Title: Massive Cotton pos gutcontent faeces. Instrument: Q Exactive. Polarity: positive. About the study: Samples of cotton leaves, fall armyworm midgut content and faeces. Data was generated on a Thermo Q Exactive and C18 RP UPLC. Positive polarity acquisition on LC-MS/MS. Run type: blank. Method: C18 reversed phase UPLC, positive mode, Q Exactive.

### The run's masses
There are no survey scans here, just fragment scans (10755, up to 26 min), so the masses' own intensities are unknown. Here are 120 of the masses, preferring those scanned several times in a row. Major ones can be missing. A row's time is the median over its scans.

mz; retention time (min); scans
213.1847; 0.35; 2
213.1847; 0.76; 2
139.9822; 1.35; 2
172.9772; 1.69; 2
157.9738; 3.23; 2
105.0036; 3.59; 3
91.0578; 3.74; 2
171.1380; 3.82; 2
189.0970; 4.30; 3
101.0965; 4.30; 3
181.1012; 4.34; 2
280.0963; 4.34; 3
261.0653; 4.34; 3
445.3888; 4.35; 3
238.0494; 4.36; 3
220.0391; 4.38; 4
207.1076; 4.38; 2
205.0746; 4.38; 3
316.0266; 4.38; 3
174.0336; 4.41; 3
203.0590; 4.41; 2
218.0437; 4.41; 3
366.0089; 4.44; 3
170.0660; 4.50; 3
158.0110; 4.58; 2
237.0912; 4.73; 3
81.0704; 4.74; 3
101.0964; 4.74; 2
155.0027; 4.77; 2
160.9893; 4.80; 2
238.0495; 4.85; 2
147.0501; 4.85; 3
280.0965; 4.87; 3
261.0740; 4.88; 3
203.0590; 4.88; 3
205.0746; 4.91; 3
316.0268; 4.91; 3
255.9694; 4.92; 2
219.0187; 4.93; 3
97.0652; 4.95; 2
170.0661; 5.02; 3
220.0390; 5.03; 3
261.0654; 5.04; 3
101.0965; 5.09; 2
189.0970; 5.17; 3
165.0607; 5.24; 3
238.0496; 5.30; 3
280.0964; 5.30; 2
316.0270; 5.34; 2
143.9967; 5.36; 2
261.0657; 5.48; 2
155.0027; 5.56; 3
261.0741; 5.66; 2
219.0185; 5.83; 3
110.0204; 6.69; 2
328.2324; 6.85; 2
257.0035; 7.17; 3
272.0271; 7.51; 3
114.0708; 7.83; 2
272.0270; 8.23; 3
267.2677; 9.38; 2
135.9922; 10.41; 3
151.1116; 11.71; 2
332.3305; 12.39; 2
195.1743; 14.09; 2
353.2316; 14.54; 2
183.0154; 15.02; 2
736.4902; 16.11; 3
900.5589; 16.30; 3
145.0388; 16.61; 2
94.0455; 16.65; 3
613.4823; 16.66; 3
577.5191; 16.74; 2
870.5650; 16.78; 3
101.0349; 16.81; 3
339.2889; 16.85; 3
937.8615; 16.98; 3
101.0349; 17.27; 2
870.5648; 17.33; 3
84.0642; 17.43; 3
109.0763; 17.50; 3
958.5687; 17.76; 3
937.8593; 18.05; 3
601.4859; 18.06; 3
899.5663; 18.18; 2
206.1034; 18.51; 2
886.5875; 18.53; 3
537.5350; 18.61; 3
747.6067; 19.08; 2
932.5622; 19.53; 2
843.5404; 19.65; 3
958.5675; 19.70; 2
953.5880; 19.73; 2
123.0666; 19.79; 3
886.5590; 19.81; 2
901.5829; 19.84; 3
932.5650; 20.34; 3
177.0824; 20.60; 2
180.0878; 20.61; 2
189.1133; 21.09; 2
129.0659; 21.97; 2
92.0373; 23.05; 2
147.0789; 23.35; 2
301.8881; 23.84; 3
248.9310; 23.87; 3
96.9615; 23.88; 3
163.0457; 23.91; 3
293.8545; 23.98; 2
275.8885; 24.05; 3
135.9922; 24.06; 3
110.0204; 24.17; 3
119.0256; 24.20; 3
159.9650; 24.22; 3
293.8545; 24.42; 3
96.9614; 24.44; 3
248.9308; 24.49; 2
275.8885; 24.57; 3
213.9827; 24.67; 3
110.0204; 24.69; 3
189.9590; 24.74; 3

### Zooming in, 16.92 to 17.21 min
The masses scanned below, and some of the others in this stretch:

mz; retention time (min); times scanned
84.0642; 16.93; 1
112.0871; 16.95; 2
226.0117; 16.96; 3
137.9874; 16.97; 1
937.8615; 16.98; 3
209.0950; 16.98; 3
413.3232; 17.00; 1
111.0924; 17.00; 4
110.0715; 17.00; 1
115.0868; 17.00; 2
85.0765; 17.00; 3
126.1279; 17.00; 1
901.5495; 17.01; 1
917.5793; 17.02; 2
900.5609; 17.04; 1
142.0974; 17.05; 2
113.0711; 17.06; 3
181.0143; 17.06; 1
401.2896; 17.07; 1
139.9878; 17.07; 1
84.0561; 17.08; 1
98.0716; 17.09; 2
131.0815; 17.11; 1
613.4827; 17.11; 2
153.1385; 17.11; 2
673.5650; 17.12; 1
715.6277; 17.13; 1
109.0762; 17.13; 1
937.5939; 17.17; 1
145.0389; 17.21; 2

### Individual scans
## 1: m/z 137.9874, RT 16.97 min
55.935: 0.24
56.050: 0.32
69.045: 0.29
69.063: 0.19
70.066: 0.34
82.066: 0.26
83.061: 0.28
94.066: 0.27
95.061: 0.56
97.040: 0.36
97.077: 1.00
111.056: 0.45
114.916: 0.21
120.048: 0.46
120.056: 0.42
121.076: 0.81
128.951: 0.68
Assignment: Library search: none. No formula scored well.

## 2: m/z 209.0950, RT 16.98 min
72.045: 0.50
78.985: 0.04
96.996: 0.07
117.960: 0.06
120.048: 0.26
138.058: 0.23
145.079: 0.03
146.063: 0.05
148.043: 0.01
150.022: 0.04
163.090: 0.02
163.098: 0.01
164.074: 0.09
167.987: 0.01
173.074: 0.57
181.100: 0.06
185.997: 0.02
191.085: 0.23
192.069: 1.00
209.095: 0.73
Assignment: Ion formula probably C7H17N2O3S+. The call may need more than this one scan.
Fragment ions:
72.045 = C3H6NO+
78.985 = CH3O2S+
96.996 = CH5O3S+
120.048 = C4H10NOS+ (C3H7NO2 lost)
138.058 = C4H12NO2S+ (C3H5NO lost)
146.063 = C6H12NOS+ (CH5NO2 lost)
164.074 = C6H14NO2S+ (CH3NO lost)
173.074 = C7H13N2OS+ (2 H2O lost)
181.100 = C6H17N2O2S+ (CO lost)
191.085 = C7H15N2O2S+ (H2O lost)
192.069 = C7H14NO3S+ (NH3 lost)
209.095 = precursor

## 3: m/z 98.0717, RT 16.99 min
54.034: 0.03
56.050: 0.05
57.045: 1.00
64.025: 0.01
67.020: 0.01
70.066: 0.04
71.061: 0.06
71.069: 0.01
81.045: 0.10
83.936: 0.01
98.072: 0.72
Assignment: Ion formula probably C4H8N3+.
Fragment ions:
56.050 = C3H6N+ (CH2N2 lost)
57.045 = C2H5N2+ (C2H3N lost)
71.061 = C3H7N2+ (HCN lost)
81.045 = C4H5N2+ (NH3 lost)
98.072 = precursor

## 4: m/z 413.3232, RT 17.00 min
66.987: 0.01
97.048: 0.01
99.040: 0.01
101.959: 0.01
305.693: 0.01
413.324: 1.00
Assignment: Composition C22H46NaO5+; not identified further. Another ion of the same compound would help confirm this.

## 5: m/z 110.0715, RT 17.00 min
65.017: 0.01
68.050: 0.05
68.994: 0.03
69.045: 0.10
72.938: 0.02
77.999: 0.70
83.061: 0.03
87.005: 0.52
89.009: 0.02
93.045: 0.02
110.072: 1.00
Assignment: Ion formula probably C5H8N3+. A better scan would help confirm this. Some main peaks are unassigned, so the spectrum may be mixed.

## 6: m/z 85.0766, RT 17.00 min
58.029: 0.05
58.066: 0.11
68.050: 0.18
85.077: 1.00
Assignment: Likely formula C4H8N2 ([M+H]+, ion C4H9N2+).
Fragment ions:
58.066 = C3H8N+ (HCN lost)
68.050 = C4H6N+ (NH3 lost)
85.077 = precursor

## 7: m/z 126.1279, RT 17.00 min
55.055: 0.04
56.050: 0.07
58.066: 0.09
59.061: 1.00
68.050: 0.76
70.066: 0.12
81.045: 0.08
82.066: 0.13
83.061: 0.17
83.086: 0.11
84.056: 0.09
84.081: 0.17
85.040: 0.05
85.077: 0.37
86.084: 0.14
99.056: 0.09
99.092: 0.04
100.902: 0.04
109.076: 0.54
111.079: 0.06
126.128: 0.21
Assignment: Likely formula C8H15N ([M+H]+, ion C8H16N+).

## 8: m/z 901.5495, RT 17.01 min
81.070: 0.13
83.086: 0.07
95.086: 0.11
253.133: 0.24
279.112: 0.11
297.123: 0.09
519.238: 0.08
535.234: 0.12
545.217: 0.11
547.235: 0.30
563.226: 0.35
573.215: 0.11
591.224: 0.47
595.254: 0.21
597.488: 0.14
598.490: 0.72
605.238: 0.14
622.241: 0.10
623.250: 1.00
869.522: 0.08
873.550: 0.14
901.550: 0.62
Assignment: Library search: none. No formula scored well. Fragments with one fitting formula: 95.086 C7H11+, 83.086 C6H11+, 81.070 C6H9+.

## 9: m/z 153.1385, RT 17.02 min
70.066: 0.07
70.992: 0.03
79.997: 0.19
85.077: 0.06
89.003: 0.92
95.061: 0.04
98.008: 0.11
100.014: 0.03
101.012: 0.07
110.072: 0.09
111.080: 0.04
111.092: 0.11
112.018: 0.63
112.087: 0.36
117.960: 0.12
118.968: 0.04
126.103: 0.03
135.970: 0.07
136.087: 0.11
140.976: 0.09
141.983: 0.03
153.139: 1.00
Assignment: Composition C9H17N2+; not identified further. Another ion of the same compound would help confirm this. Some main peaks are unassigned, so the spectrum may be mixed.

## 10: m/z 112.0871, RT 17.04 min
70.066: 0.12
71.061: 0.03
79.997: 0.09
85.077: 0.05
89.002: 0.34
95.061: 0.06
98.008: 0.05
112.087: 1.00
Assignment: Likely formula C5H9N3 ([M+H]+, ion C5H10N3+).

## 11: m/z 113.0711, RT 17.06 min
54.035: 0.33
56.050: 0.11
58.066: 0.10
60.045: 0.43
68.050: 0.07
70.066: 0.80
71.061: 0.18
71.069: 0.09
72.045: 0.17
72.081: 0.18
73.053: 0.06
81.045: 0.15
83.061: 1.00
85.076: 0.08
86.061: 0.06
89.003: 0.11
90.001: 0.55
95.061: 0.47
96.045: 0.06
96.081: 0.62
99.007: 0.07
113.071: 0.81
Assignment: Likely formula C5H8N2O ([M+H]+, ion C5H9N2O+).
Ranked candidates for C5H8N2O [M+H]+:
13% 3-(2-oxoethylamino)propanenitrile, N#CCCNCC=O
9% 2H-pyrimidin-1-ylmethanol, OCN1C=CC=NC1
78% other
Fragment ions:
54.035 = C3H4N+ (C2H5NO lost)
56.050 = C3H6N+ (C2H3NO lost)
58.066 = C3H8N+ (C2HNO lost)
60.045 = C2H6NO+ (C3H3N lost)
68.050 = C4H6N+ (CH3NO lost)
70.066 = C4H8N+ (HNCO lost)
71.061 = C3H7N2+ (C2H2O lost)
72.045 = C3H6NO+ (C2H3N lost)
81.045 = C4H5N2+ (CH4O lost)
83.061 = C4H7N2+ (CH2O lost)
85.076 = C4H9N2+ (CO lost)
86.061 = C4H8NO+ (HCN lost)
95.061 = C5H7N2+ (H2O lost)
96.045 = C5H6NO+ (NH3 lost)
113.071 = precursor

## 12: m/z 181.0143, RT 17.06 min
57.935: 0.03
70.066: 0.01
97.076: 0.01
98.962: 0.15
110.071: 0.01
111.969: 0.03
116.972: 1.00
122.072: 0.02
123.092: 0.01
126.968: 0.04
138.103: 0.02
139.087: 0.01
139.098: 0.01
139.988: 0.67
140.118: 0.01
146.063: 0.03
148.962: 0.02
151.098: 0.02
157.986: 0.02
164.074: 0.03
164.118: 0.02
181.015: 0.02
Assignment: Reads as inorganic or metal-containing ion.

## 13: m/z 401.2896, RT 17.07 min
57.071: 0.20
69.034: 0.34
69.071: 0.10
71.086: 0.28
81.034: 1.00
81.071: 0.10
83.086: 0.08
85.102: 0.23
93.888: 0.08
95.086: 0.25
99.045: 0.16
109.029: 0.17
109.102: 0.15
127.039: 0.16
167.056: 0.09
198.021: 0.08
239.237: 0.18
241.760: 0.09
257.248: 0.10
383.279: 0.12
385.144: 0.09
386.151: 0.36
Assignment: Likely formula C22H40O6 ([M+H]+, ion C22H41O6+).
Ranked candidates:
6% CCCCCCCCCCCCCCCC(=O)OCC1OC(O)C(O)C(O)C1O as [M+H-H2O]+
4% CCCCCCCCCCCCCCCC(=O)OCC1OCC(=O)C(O)C1O as [M+H]+
90% other
Fragment ions:
57.071 = C4H9+
69.034 = C4H5O+
69.071 = C5H9+
71.086 = C5H11+
81.034 = C5H5O+
81.071 = C6H9+
83.086 = C6H11+
85.102 = C6H13+
95.086 = C7H11+
99.045 = C5H7O2+
109.029 = C6H5O2+
109.102 = C8H13+
127.039 = C6H7O3+
167.056 = C5H11O6+
239.237 = C16H31O+
257.248 = C16H33O2+
383.279 = C22H39O5+ (H2O lost)

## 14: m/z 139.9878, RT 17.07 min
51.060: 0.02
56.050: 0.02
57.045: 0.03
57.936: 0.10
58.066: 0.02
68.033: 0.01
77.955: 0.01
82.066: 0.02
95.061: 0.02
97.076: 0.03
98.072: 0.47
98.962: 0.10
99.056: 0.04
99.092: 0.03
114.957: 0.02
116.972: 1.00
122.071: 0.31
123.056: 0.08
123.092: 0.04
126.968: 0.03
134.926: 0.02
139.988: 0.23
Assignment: Reads as inorganic or metal-containing ion. A better scan would help confirm this.

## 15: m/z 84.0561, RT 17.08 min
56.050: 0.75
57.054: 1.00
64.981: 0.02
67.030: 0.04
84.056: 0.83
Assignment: Likely formula C3H5N3 ([M+H]+, ion C3H6N3+).

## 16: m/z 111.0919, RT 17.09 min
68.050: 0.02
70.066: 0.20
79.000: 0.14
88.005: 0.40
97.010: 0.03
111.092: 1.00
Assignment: Composition C6H11N2+; not identified further. A better scan would help confirm this.

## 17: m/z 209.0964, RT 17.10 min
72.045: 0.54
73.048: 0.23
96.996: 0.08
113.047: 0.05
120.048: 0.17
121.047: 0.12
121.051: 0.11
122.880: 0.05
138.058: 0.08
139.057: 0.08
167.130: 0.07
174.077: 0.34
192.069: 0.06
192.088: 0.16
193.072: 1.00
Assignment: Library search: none. No formula scored well. Fragments with one fitting formula: 72.045 C3H6NO+.

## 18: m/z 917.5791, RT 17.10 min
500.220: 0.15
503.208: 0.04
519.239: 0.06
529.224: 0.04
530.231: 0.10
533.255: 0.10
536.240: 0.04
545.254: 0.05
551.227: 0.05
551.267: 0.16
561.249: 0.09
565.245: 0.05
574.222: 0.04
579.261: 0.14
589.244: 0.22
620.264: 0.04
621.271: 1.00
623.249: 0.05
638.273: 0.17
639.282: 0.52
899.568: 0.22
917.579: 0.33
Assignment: Ion formula probably C56H77N4O7+.
Fragment ions:
500.220 = C29H30N3O5+
530.231 = C30H32N3O6+
536.240 = C29H34N3O7+
545.254 = C33H37O7+
551.267 = C33H35N4O4+
565.245 = C33H33N4O5+
579.261 = C34H35N4O5+
589.244 = C35H33N4O5+
621.271 = C36H37N4O6+
638.273 = C36H38N4O7+•
639.282 = C36H39N4O7+
899.568 = C56H75N4O6+ (H2O lost)
917.579 = precursor

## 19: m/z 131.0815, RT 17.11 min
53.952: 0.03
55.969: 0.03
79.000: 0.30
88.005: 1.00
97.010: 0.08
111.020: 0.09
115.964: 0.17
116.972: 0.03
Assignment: Ion formula probably C5H11N2O2+. Another ion of the same compound would help confirm this. Some main peaks are unassigned, so the spectrum may be mixed.

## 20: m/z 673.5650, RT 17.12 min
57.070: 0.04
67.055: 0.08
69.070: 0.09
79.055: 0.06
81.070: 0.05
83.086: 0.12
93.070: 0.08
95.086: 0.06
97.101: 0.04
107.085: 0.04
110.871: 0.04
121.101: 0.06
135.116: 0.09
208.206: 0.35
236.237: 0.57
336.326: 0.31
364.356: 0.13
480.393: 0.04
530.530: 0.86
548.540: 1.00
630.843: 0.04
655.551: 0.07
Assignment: Likely formula C38H77N2O5P ([M+H]+, ion C38H78N2O5P+).
Ranked candidates for C38H77N2O5P [M+H]+:
15% CCCCCCCCCCCC=CC(O)C(COP(=O)(O)CCN)NC(=O)CCCCCCCCCCCCCCCCCCC (in silico)
3% CCCCCCCCCC=CC(O)C(COP(=O)(O)CCN)NC(=O)CCCCCCCCCCCCCCCCCCCCC (in silico)
82% other
Fragment ions:
57.070 = C4H9+
67.055 = C5H7+
69.070 = C5H9+
79.055 = C6H7+
81.070 = C6H9+
83.086 = C6H11+
93.070 = C7H9+
95.086 = C7H11+
97.101 = C7H13+
107.085 = C8H11+
121.101 = C9H13+
135.116 = C10H15+
236.237 = C16H30N+
530.530 = C36H68NO+
548.540 = C36H70NO2+

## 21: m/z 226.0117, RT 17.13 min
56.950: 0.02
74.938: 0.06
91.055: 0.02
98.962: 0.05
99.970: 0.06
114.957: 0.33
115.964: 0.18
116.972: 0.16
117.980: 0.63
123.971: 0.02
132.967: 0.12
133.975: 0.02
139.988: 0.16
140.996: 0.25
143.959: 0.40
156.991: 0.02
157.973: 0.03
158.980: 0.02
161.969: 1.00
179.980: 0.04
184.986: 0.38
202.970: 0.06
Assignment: Reads as inorganic or metal-containing ion.

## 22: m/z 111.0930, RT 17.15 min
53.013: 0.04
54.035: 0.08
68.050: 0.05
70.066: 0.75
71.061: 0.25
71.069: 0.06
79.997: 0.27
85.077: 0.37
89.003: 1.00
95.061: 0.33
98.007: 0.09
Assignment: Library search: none. No formula scored well. Fragments with one fitting formula: 95.061 C5H7N2+, 85.077 C4H9N2+, 71.061 C3H7N2+, 70.066 C4H8N+, 68.050 C4H6N+, 54.035 C3H4N+.

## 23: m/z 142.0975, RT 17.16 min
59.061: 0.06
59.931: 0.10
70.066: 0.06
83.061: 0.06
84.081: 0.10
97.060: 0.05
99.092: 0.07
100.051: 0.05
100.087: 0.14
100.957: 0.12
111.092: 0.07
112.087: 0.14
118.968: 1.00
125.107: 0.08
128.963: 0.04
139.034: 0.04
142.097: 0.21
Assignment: Composition C6H12N3O+; not identified further. A better scan would help confirm this. Some main peaks are unassigned, so the spectrum may be mixed.

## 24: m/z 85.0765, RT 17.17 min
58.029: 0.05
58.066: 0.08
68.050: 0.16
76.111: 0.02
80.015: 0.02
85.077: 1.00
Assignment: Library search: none. No formula scored well. Losses from the precursor: NH3 to 68.050, HCN to 58.066. Fragments with one fitting formula: 68.050 C4H6N+, 58.066 C3H8N+.

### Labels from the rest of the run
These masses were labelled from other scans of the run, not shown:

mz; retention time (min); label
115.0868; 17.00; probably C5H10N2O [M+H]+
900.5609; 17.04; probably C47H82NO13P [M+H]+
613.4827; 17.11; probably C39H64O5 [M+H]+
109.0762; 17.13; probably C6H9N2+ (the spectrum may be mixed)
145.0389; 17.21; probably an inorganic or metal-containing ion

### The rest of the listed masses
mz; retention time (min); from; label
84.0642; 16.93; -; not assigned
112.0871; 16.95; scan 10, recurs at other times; probably C5H9N3 [M+H]+ (perhaps background, or a peak's tail)
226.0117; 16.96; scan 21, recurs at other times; probably an inorganic or metal-containing ion (perhaps background, or a peak's tail)
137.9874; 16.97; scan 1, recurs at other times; not assigned (perhaps background, or a peak's tail)
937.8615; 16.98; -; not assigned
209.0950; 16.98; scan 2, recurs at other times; tentatively C7H17N2O3S+ (perhaps background, or a peak's tail)
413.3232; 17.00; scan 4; probably C22H46NaO5+
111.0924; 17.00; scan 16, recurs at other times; probably C6H11N2+ (perhaps background, or a peak's tail)
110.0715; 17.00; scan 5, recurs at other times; tentatively C5H8N3+ (the spectrum may be mixed) (perhaps background, or a peak's tail)
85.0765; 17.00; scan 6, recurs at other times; probably C4H8N2 [M+H]+ (perhaps background, or a peak's tail)
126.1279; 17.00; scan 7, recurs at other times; probably C8H15N [M+H]+ (perhaps background, or a peak's tail)
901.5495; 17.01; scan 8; not assigned
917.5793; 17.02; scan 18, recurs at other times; tentatively C56H77N4O7+ (perhaps background, or a peak's tail)
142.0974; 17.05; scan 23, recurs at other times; probably C6H12N3O+ (the spectrum may be mixed) (perhaps background, or a peak's tail)
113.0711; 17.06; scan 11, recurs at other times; probably C5H8N2O [M+H]+ (perhaps background, or a peak's tail)
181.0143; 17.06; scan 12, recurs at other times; probably an inorganic or metal-containing ion (perhaps background, or a peak's tail)
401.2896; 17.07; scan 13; probably C22H40O6 [M+H]+
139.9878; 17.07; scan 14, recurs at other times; probably an inorganic or metal-containing ion (perhaps background, or a peak's tail)
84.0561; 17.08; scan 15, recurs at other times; probably C3H5N3 [M+H]+ (perhaps background, or a peak's tail)
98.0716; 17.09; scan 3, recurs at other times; tentatively C4H8N3+ (perhaps background, or a peak's tail)
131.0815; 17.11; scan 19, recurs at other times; tentatively C5H11N2O2+ (the spectrum may be mixed) (perhaps background, or a peak's tail)
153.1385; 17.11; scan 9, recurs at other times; probably C9H17N2+ (the spectrum may be mixed) (perhaps background, or a peak's tail)
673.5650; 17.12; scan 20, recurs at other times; probably C38H77N2O5P [M+H]+ (perhaps background, or a peak's tail)
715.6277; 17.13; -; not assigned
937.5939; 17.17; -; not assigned